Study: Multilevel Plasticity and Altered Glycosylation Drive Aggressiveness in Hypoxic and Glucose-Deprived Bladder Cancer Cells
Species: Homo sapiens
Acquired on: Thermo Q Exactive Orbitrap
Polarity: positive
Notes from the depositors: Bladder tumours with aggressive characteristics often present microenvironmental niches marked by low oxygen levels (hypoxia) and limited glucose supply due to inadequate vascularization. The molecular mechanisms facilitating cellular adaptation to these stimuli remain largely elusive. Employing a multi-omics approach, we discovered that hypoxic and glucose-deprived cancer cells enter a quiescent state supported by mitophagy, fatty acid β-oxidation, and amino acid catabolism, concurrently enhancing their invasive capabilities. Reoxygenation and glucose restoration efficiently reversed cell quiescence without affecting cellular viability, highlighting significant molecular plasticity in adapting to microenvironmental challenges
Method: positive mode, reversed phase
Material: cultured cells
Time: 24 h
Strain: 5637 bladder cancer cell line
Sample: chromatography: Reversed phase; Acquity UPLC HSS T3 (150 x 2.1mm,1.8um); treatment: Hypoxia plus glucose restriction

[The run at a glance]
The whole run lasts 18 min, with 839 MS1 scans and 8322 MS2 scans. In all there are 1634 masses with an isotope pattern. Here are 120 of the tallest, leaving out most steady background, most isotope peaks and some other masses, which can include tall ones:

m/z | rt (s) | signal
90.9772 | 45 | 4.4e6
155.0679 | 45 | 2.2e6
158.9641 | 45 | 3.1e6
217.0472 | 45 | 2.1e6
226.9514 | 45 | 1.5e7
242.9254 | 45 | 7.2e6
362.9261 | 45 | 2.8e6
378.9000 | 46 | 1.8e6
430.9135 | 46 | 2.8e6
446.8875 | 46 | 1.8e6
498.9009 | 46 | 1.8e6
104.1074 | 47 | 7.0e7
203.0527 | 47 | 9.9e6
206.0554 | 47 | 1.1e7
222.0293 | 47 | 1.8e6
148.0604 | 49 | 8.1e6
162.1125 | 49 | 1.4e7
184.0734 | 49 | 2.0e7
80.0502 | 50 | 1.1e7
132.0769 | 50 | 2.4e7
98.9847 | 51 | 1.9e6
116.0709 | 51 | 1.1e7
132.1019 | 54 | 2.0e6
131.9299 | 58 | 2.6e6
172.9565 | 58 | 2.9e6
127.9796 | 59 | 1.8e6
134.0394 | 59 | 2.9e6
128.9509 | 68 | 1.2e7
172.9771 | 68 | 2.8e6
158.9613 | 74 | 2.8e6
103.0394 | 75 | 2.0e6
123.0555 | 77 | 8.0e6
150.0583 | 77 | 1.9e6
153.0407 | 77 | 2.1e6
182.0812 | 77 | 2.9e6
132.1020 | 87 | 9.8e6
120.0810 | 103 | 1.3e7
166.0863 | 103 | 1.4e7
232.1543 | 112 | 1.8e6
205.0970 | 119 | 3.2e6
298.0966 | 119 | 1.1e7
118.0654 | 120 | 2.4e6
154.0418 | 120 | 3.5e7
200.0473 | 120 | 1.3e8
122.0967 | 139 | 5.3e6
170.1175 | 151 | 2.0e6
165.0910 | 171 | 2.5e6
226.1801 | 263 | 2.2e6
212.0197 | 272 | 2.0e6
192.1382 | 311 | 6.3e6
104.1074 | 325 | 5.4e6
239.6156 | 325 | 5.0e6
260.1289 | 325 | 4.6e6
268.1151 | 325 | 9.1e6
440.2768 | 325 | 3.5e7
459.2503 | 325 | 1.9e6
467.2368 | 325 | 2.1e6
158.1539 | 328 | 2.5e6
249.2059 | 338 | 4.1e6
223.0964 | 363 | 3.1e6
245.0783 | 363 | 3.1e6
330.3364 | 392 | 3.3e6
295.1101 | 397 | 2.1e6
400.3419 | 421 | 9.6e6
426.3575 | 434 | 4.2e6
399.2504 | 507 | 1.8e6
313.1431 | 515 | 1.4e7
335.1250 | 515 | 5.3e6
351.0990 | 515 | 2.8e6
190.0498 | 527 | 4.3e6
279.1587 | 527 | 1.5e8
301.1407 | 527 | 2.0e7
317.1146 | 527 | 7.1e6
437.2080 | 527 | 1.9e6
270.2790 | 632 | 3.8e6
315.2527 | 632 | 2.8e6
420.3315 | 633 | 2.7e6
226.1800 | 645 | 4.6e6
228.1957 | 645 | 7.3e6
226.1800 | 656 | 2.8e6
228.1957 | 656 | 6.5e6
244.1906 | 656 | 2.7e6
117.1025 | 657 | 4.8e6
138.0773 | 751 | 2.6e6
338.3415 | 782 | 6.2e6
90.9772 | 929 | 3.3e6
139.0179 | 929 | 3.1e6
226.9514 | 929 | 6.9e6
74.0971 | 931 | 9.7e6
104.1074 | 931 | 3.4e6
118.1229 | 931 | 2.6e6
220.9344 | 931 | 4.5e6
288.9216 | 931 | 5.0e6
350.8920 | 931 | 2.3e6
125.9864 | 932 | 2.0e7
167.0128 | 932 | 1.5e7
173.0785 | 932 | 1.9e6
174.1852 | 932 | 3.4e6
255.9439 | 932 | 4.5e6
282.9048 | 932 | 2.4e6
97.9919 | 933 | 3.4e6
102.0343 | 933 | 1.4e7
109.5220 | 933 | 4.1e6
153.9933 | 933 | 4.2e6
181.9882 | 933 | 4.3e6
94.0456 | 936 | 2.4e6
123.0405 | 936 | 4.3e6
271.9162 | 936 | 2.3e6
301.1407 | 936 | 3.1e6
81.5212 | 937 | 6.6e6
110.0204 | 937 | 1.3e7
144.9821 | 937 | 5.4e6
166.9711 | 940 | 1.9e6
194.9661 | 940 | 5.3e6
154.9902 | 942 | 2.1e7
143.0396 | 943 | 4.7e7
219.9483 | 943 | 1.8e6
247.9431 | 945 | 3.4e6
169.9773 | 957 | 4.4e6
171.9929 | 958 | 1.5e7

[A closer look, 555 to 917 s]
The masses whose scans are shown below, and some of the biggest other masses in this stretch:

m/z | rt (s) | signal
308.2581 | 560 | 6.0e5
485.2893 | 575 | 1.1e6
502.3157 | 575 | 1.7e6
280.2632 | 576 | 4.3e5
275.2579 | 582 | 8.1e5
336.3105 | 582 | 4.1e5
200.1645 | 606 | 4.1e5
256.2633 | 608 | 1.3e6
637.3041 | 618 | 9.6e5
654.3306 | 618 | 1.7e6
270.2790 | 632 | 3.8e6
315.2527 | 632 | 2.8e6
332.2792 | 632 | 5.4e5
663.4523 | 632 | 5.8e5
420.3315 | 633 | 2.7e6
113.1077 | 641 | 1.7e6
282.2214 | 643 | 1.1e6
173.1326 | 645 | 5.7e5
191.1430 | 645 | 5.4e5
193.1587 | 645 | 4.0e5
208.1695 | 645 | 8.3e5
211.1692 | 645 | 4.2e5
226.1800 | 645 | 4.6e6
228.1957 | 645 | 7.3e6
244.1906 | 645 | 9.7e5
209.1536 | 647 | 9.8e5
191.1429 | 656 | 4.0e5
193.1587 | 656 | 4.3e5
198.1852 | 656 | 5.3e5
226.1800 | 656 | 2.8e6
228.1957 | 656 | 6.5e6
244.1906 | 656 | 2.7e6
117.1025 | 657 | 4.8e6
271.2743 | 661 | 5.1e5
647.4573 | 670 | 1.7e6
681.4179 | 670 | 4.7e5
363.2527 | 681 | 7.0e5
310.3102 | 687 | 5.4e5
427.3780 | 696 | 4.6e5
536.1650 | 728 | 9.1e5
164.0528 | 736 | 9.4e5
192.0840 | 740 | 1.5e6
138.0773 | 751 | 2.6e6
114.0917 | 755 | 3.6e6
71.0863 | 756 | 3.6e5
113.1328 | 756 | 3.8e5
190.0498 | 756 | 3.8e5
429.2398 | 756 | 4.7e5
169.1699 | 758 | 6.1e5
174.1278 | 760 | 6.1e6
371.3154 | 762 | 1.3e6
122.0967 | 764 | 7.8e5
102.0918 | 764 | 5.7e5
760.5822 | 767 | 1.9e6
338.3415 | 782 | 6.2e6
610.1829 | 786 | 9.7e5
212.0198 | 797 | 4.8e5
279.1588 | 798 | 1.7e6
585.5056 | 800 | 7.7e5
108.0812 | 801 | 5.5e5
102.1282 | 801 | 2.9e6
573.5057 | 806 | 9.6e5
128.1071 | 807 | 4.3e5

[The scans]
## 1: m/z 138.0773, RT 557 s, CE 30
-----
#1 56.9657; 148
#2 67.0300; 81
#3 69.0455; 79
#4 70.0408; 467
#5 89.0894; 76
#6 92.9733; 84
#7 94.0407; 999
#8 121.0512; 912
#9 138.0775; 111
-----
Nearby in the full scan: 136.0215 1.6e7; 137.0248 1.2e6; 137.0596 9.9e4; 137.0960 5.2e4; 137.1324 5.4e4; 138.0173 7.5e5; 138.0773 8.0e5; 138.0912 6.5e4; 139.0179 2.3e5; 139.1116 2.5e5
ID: Ion C5H8N5+, likely [M+H]+ of C5H7N5; structure open. The spectrum may be mixed.
Peaks:
- 67.0300 C3H3N2+ (loss of C2H5N3)
- 69.0455 C3H5N2+ (loss of C2H3N3)
- 94.0407 C4H4N3+ (loss of CH4N2)
- 121.0512 C5H5N4+ (loss of NH3)
- 138.0775 C5H8N5+ (precursor)

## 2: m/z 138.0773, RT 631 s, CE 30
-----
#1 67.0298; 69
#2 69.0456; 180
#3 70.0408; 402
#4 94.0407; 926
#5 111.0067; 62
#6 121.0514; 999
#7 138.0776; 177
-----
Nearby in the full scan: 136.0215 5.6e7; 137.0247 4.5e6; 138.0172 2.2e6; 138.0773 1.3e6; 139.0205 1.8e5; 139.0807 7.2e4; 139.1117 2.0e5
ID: Ion C5H8N5+, likely [M+H]+ of C5H7N5; structure open. The spectrum may be mixed.
Peaks:
- 67.0298 C3H3N2+ (loss of C2H5N3)
- 69.0456 C3H5N2+ (loss of C2H3N3)
- 94.0407 C4H4N3+ (loss of CH4N2)
- 121.0514 C5H5N4+ (loss of NH3)
- 138.0776 C5H8N5+ (precursor)

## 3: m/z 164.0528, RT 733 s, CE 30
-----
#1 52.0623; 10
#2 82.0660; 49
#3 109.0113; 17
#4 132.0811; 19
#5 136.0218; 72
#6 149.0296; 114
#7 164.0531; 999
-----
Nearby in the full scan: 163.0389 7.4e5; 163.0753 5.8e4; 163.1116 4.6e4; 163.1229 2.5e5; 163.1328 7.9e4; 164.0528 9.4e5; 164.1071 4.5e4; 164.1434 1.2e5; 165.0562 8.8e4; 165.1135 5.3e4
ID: Ion C9H10NS+, likely [M+H]+ of C9H9NS; structure open.
Ranked candidates for C9H9NS [M+H]+:
- 2-ethyl-1,3-benzothiazole, CCc1nc2ccccc2s1, p=21%
- something else, p=79%
Peaks:
- 82.0660 C5H8N+ (loss of C4H2S)
- 109.0113 C6H5S+ (loss of C3H5N)
- 132.0811 C9H10N+ (loss of S)
- 136.0218 C7H6NS+ (loss of C2H4)
- 149.0296 C8H7NS+•
- 164.0531 C9H10NS+ (precursor)

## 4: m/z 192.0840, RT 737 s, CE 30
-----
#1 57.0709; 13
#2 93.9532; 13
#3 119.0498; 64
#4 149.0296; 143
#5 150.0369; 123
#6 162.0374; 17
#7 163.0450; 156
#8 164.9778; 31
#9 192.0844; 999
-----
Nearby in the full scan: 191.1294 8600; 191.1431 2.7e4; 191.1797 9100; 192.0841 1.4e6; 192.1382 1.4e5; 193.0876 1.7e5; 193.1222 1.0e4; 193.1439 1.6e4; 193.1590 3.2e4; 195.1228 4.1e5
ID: Ion formula C11H14NS+; adduct and structure open.
Peaks:
- 57.0709 C4H9+
- 149.0296 C8H7NS+•
- 150.0369 C8H8NS+ (loss of C3H6)
- 162.0374 C9H8NS+ (loss of C2H6)
- 163.0450 C9H9NS+•
- 192.0844 C11H14NS+ (precursor)

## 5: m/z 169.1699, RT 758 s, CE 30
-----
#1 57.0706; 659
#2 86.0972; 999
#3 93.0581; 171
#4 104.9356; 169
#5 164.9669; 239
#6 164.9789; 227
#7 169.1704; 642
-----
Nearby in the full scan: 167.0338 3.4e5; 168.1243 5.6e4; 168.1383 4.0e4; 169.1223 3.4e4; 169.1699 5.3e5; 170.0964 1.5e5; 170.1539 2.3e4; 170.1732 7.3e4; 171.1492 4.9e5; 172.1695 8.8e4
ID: Ion formula C10H21N2+; adduct and structure open.
Peaks:
- 57.0706 C4H9+
- 86.0972 C5H12N+ (loss of C5H9N)
- 169.1704 C10H21N2+ (precursor)

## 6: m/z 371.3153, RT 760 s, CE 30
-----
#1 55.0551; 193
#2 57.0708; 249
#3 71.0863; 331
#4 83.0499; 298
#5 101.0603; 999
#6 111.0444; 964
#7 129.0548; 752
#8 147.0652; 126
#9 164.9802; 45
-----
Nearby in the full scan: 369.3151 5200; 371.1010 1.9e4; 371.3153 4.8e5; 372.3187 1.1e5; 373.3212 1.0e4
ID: C22H42O4, seen as [M+H]+. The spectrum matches Di(2-ethylhexyl) adipate, CCCCC(CC)COC(=O)CCCCC(=O)OCC(CC)CCCC (MSI level 2). Class: Lipids and lipid-like molecules > Fatty Acyls.
Peaks:
- 55.0551 C4H7+
- 57.0708 C4H9+
- 71.0863 C5H11+
- 83.0499 C5H7O+
- 101.0603 C5H9O2+
- 111.0444 C6H7O2+
- 129.0548 C6H9O3+
- 147.0652 C6H11O4+

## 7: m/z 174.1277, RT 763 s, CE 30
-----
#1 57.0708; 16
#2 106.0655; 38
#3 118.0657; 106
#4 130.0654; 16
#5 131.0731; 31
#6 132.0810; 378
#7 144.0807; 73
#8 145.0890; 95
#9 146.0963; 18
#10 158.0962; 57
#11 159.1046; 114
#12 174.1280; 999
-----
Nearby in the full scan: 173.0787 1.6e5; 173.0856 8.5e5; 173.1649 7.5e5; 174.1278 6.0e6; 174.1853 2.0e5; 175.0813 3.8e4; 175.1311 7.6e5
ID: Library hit: 2,2,4-Trimethyl-1,2-dihydroquinoline; C12H15N; [M+H]+; CC1=CC(C)(C)Nc2ccccc21. (Organoheterocyclic compounds > Quinolines and derivatives).
Peaks:
- 118.0657 C8H8N+ (loss of C4H8)
- 132.0810 C9H10N+ (loss of C3H6)
- 144.0807 C10H10N+ (loss of C2H6)
- 145.0890 C10H11N+•
- 158.0962 C11H12N+ (loss of CH4)
- 159.1046 C11H13N+•
- 174.1280 C12H16N+ (precursor)

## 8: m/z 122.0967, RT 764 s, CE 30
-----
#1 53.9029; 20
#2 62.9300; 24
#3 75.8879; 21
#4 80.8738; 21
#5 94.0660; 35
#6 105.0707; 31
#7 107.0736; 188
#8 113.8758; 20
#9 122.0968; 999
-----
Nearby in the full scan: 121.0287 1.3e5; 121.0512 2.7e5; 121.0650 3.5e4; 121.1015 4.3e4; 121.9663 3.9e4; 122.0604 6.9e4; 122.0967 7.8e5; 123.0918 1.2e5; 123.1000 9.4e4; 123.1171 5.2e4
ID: Ion C8H12N+, likely [M+H]+ of C8H11N; structure open.
Ranked candidates for C8H11N [M+H]+:
- 3,5-Xylidine, Cc1cc(C)cc(N)c1, p=28%
- N,N-Dimethylaniline, CN(C)c1ccccc1, p=10%
- 2,5-Xylidine, Cc1ccc(C)c(N)c1, p=9%
- something else, p=53%
Peaks:
- 94.0660 C6H8N+ (loss of C2H4)
- 105.0707 C8H9+ (loss of NH3)
- 107.0736 C7H9N+•
- 122.0968 C8H12N+ (precursor)

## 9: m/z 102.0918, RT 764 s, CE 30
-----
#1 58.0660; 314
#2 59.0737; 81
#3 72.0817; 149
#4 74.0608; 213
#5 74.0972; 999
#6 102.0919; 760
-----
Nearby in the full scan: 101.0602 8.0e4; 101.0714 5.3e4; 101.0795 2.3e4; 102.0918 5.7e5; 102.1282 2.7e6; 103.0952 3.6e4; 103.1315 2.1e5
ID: Ion formula C5H12NO+; adduct and structure open.
Peaks:
- 58.0660 C3H8N+ (loss of C2H4O)
- 72.0817 C4H10N+ (loss of CH2O)
- 74.0608 C3H8NO+ (loss of C2H4)
- 74.0972 C4H12N+ (loss of CO)
- 102.0919 C5H12NO+ (precursor)

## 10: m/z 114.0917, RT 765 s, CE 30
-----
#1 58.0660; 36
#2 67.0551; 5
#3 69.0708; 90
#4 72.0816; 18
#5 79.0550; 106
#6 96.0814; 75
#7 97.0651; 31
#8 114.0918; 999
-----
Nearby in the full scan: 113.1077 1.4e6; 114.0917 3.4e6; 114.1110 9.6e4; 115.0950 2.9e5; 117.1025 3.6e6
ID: Ion formula C6H12NO+; adduct and structure open.
Peaks:
- 58.0660 C3H8N+ (loss of C3H4O)
- 67.0551 C5H7+ (loss of CH5NO)
- 69.0708 C5H9+ (loss of CH3NO)
- 72.0816 C4H10N+ (loss of C2H2O)
- 79.0550 C6H7+ (loss of H2O + NH3)
- 96.0814 C6H10N+ (loss of H2O)
- 97.0651 C6H9O+ (loss of NH3)
- 114.0918 C6H12NO+ (precursor)

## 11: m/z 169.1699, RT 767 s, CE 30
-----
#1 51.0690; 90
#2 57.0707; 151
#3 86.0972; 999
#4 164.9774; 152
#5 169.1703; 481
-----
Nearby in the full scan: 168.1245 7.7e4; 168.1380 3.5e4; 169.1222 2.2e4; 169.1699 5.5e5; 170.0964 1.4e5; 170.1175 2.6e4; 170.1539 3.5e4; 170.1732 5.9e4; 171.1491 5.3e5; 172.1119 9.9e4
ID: Ion formula C10H21N2+; adduct and structure open.
Peaks:
- 57.0707 C4H9+
- 86.0972 C5H12N+ (loss of C5H9N)
- 169.1703 C10H21N2+ (precursor)

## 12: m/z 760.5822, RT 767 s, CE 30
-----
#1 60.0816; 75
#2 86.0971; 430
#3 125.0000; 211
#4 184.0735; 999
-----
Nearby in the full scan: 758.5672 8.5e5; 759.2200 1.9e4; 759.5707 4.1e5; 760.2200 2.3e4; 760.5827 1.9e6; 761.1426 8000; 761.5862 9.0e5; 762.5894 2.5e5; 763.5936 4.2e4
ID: Fragments are those of a phosphatidylcholine. Mass fits PC 34:1, C42H82NO8P, as [M+H]+.
Peaks:
- 60.0816 C3H10N+
- 86.0971 C5H12N+
- 125.0000 C2H6O4P+
- 184.0735 C5H15NO4P+

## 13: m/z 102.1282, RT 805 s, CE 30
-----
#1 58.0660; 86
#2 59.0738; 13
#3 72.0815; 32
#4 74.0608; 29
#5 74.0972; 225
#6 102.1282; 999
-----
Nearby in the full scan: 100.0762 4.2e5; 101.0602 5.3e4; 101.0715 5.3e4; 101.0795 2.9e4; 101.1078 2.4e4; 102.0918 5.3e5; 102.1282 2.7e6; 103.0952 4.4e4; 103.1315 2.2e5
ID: Likely Triethylamine, CCN(CC)CC (C6H15N, [M+H]+). Likely class: Organonitrogen compounds.
Ranked candidates for C6H15N [M+H]+:
- Triethylamine, CCN(CC)CC, p=77%
- something else, p=23%
Peaks:
- 58.0660 C3H8N+ (loss of C3H8)
- 72.0815 C4H10N+ (loss of C2H6)
- 74.0972 C4H12N+ (loss of C2H4)
- 102.1282 C6H16N+ (precursor)

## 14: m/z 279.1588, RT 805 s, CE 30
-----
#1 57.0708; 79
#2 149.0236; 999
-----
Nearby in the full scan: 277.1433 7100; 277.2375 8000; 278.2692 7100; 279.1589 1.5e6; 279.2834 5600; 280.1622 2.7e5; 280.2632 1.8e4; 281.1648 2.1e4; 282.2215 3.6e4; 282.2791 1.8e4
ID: Tentatively Dibutyl phthalate, CCCCOC(=O)c1ccccc1C(=O)OCCCC or a related isomer (C16H22O4, [M+H]+). Likely class: Benzene and substituted derivatives.
Peaks:
- 57.0708 C4H9+
- 149.0236 C8H5O3+

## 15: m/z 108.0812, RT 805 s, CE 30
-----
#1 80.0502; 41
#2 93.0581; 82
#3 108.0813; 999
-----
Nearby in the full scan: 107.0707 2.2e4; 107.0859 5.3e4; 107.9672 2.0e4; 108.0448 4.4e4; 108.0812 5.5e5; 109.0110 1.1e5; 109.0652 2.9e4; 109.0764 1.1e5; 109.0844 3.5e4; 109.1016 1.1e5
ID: Ion formula probably C7H10N+.
Ranked candidates for C7H9N [M+H]+:
- 3-ethylpyridine, CCc1cccnc1, p=7%
- 4-Methylaniline, Cc1ccc(N)cc1, p=7%
- 2-ethylpyridine, CCc1ccccn1, p=4%
- something else, p=82%
Peaks:
- 80.0502 C5H6N+ (loss of C2H4)
- 93.0581 C6H7N+•
- 108.0813 C7H10N+ (precursor)

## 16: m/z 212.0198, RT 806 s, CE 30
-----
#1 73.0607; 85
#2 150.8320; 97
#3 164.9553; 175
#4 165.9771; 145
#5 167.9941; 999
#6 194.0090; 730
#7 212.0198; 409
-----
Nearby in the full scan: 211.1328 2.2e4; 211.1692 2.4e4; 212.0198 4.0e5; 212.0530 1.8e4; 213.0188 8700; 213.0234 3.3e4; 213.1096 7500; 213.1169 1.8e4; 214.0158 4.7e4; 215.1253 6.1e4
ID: Ion formula C9H10NOS2+; adduct and structure open. This scan alone may not settle the call.

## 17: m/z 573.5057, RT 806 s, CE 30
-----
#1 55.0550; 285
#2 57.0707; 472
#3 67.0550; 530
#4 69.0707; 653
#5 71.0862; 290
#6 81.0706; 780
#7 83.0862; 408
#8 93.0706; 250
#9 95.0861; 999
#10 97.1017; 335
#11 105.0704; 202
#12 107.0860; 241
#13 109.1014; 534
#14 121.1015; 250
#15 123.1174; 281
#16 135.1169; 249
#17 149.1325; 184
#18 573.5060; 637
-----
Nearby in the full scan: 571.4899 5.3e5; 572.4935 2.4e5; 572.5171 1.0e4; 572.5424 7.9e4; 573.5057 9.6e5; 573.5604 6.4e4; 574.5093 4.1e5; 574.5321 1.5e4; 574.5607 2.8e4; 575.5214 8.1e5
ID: Fragments with one fitting formula: 149.1325 C11H17+, 135.1169 C10H15+, 123.1174 C9H15+, 121.1015 C9H13+, 109.1014 C8H13+, 107.0860 C8H11+, 105.0704 C8H9+, 97.1017 C7H13+, 95.0861 C7H11+, 93.0706 C7H9+, 83.0862 C6H11+, 81.0706 C6H9+, 71.0862 C5H11+, 69.0707 C5H9+, 67.0550 C5H7+, 57.0707 C4H9+, 55.0550 C4H7+. Ranked ion formulas (unconfirmed): C38H69OS+, score 0.37.

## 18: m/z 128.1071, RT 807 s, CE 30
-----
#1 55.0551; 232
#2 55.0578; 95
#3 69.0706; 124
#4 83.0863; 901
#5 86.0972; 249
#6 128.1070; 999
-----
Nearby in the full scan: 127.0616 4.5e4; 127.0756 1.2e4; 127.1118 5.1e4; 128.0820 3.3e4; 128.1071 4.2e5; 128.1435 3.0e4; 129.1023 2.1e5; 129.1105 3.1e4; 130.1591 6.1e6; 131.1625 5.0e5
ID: [M+H]+ of C7H13NO; best candidate, uncertain: N-Cyclohexylformamide, O=CNC1CCCCC1.
Ranked candidates for C7H13NO [M+H]+:
- N-Cyclohexylformamide, O=CNC1CCCCC1, p=54%
- Cyclohexanecarboxamide, NC(=O)C1CCCCC1, p=4%
- something else, p=42%
Peaks:
- 55.0551 C4H7+ (loss of C3H7NO)
- 69.0706 C5H9+ (loss of C2H5NO)
- 83.0863 C6H11+ (loss of CH3NO)
- 86.0972 C5H12N+ (loss of C2H2O)
- 128.1070 C7H14NO+ (precursor)

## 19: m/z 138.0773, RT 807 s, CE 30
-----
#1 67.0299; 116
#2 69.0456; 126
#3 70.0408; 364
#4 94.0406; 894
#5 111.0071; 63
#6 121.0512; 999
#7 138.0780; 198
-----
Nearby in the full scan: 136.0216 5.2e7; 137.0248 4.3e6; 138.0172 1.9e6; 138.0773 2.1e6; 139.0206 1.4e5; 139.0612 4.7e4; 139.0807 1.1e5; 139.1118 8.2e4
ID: Ion C5H8N5+, likely [M+H]+ of C5H7N5; structure open. The spectrum may be mixed.
Peaks:
- 67.0299 C3H3N2+ (loss of C2H5N3)
- 69.0456 C3H5N2+ (loss of C2H3N3)
- 94.0406 C4H4N3+ (loss of CH4N2)
- 121.0512 C5H5N4+ (loss of NH3)
- 138.0780 C5H8N5+ (precursor)

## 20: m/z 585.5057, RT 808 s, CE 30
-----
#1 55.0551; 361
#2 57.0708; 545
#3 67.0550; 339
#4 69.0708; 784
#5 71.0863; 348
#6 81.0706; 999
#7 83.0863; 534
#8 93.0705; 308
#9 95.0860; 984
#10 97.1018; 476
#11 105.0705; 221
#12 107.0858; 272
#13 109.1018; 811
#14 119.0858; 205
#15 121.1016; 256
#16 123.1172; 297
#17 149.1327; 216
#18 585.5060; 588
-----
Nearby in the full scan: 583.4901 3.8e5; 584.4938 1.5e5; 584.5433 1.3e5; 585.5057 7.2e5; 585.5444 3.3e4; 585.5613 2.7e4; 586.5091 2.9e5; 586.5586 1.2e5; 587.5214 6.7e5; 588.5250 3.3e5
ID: Fragments with one fitting formula: 149.1327 C11H17+, 123.1172 C9H15+, 121.1016 C9H13+, 119.0858 C9H11+, 109.1018 C8H13+, 107.0858 C8H11+, 105.0705 C8H9+, 97.1018 C7H13+, 95.0860 C7H11+, 93.0705 C7H9+, 83.0863 C6H11+, 81.0706 C6H9+, 71.0863 C5H11+, 69.0708 C5H9+, 67.0550 C5H7+, 57.0708 C4H9+, 55.0551 C4H7+.

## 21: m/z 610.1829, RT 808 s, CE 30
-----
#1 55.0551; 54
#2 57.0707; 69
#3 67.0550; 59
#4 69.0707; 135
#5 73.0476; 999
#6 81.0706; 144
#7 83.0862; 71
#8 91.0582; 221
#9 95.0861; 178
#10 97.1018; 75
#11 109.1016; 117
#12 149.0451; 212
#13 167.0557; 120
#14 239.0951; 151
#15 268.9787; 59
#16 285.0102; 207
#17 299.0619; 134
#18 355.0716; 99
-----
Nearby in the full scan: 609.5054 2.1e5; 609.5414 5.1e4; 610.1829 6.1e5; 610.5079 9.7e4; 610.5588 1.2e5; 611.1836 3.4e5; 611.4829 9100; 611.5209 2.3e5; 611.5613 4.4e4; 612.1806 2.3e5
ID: Reads as siloxane background ion.

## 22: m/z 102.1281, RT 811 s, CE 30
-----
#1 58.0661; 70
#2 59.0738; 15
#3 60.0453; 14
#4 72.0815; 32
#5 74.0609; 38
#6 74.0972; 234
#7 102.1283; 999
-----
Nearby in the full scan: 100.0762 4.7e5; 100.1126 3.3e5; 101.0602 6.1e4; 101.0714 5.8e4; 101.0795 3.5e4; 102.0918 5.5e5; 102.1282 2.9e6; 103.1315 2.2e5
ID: Likely Triethylamine, CCN(CC)CC (C6H15N, [M+H]+). Likely class: Organonitrogen compounds.
Ranked candidates for C6H15N [M+H]+:
- Triethylamine, CCN(CC)CC, p=76%
- something else, p=24%
Peaks:
- 58.0661 C3H8N+ (loss of C3H8)
- 72.0815 C4H10N+ (loss of C2H6)
- 74.0972 C4H12N+ (loss of C2H4)
- 102.1283 C6H16N+ (precursor)

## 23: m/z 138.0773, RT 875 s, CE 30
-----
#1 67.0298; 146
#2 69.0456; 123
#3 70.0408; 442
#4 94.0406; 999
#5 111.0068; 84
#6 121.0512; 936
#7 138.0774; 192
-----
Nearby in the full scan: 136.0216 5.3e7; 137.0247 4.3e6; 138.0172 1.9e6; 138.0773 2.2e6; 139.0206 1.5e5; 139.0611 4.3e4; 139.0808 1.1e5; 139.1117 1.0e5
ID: Ion C5H8N5+, likely [M+H]+ of C5H7N5; structure open.
Peaks:
- 67.0298 C3H3N2+ (loss of C2H5N3)
- 69.0456 C3H5N2+ (loss of C2H3N3)
- 94.0406 C4H4N3+ (loss of CH4N2)
- 121.0512 C5H5N4+ (loss of NH3)
- 138.0774 C5H8N5+ (precursor)

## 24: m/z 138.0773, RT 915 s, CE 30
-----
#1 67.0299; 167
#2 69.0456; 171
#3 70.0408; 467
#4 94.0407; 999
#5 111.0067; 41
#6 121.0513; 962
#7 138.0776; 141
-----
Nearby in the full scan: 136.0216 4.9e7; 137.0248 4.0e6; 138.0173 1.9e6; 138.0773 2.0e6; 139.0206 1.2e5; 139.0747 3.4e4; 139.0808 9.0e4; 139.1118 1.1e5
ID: Ion C5H8N5+, likely [M+H]+ of C5H7N5; structure open. The spectrum may be mixed.
Peaks:
- 67.0299 C3H3N2+ (loss of C2H5N3)
- 69.0456 C3H5N2+ (loss of C2H3N3)
- 94.0407 C4H4N3+ (loss of CH4N2)
- 121.0513 C5H5N4+ (loss of NH3)
- 138.0776 C5H8N5+ (precursor)

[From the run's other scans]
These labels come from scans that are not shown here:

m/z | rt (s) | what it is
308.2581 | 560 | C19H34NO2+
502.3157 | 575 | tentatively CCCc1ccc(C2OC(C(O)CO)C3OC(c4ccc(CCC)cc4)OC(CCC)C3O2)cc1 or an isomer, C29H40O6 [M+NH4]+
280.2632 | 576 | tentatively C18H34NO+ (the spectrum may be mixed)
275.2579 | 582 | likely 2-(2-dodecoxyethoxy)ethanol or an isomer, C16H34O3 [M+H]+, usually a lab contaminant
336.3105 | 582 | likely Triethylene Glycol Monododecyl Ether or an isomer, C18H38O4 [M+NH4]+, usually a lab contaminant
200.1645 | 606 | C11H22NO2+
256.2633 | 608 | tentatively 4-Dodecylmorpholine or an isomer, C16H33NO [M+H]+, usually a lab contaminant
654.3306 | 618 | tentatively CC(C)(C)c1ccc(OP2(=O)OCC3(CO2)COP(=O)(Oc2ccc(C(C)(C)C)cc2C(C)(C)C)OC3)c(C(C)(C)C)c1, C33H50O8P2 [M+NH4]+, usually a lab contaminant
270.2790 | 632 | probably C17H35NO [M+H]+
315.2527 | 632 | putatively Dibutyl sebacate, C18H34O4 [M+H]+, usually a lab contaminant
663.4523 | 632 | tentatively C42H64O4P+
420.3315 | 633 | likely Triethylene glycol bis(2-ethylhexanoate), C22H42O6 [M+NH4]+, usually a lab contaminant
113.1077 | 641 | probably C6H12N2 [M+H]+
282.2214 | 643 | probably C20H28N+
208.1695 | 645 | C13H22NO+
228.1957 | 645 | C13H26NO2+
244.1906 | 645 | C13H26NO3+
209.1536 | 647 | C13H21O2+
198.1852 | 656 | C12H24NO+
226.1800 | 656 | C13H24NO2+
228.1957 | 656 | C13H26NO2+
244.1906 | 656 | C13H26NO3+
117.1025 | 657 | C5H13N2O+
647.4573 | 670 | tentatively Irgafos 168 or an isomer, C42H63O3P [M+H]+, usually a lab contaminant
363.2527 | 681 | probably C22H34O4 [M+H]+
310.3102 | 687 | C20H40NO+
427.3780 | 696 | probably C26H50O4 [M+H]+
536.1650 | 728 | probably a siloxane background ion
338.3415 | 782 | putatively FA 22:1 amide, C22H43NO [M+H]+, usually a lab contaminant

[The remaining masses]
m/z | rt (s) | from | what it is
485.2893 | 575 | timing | probably [M+H]+ of the molecule that gives 502.3157 (C29H40O6)
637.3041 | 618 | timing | probably [M+H]+ of the molecule that gives 654.3306 (C33H50O8P2), usually a lab contaminant
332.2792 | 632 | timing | probably [M+NH4]+ of the molecule that gives 315.2527 (putatively Dibutyl sebacate), usually a lab contaminant
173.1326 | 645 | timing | probably [M+H-2H2O]+ of the molecule that gives 209.1536 (C13H20O2)
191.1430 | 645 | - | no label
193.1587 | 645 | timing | probably [M+H-H2O]+ of the molecule that gives 228.1957 (C13H22O2)
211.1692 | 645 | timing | probably [M+H]+ of the molecule that gives 228.1957 (C13H22O2)
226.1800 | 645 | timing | probably [M+NH4]+ of the molecule that gives 209.1536 (C13H20O2)
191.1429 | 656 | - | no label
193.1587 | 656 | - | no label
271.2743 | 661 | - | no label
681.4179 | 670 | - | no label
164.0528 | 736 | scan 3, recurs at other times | probably C9H9NS [M+H]+ (perhaps background, or a peak's tail)
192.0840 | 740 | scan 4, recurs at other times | C11H14NS+ (perhaps background, or a peak's tail)
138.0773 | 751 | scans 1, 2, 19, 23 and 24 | probably C5H7N5 [M+H]+ (the spectrum may be mixed)
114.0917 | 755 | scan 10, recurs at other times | C6H12NO+ (perhaps background, or a peak's tail)
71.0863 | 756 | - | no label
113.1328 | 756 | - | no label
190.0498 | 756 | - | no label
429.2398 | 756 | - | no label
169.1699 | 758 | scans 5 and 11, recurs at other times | C10H21N2+ (perhaps background, or a peak's tail)
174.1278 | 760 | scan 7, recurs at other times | putatively 2,2,4-Trimethyl-1,2-dihydroquinoline, C12H15N [M+H]+, usually a lab contaminant (perhaps background, or a peak's tail)
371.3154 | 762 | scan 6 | putatively Di(2-ethylhexyl) adipate, C22H42O4 [M+H]+, usually a lab contaminant
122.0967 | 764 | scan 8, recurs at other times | probably C8H11N [M+H]+ (perhaps background, or a peak's tail)
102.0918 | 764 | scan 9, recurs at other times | C5H12NO+ (perhaps background, or a peak's tail)
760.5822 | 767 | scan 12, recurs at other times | PC 34:1, C42H82NO8P [M+H]+ (perhaps background, or a peak's tail)
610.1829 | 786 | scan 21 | probably a siloxane background ion
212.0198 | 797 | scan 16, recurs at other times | probably C9H10NOS2+ (perhaps background, or a peak's tail)
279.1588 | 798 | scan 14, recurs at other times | tentatively Dibutyl phthalate or an isomer, C16H22O4 [M+H]+, usually a lab contaminant (perhaps background, or a peak's tail)
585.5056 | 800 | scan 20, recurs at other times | no label (perhaps background, or a peak's tail)
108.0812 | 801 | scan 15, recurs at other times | tentatively C7H10N+ (perhaps background, or a peak's tail)
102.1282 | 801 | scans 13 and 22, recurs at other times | likely Triethylamine, C6H15N [M+H]+, usually a lab contaminant (perhaps background, or a peak's tail)
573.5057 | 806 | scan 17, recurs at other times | no label (perhaps background, or a peak's tail)
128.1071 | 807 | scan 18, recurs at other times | tentatively N-Cyclohexylformamide, C7H13NO [M+H]+ (perhaps background, or a peak's tail)

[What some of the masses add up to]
- At 575 s, 2 masses probably come from one molecule, tentatively CCCc1ccc(C2OC(C(O)CO)C3OC(c4ccc(CCC)cc4)OC(CCC)C3O2)cc1 or an isomer (C29H40O6): 502.3157 [M+NH4]+ and 485.2893 [M+H]+.
- At 618 s, 2 masses probably come from one molecule, tentatively CC(C)(C)c1ccc(OP2(=O)OCC3(CO2)COP(=O)(Oc2ccc(C(C)(C)C)cc2C(C)(C)C)OC3)c(C(C)(C)C)c1 (C33H50O8P2), usually a lab contaminant: 654.3306 [M+NH4]+ and 637.3041 [M+H]+.
- At 632 s, 2 masses probably come from one molecule, putatively Dibutyl sebacate (C18H34O4), usually a lab contaminant: 315.2527 [M+H]+ and 332.2792 [M+NH4]+.
- At 645 s, 3 masses probably come from one molecule, C13H22O2: 228.1957 [M+NH4]+, 211.1692 [M+H]+ and 193.1587 [M+H-H2O]+.
- At 647 s, 3 masses probably come from one molecule, C13H20O2: 209.1536 [M+H]+, 226.1800 [M+NH4]+ and 173.1326 [M+H-2H2O]+.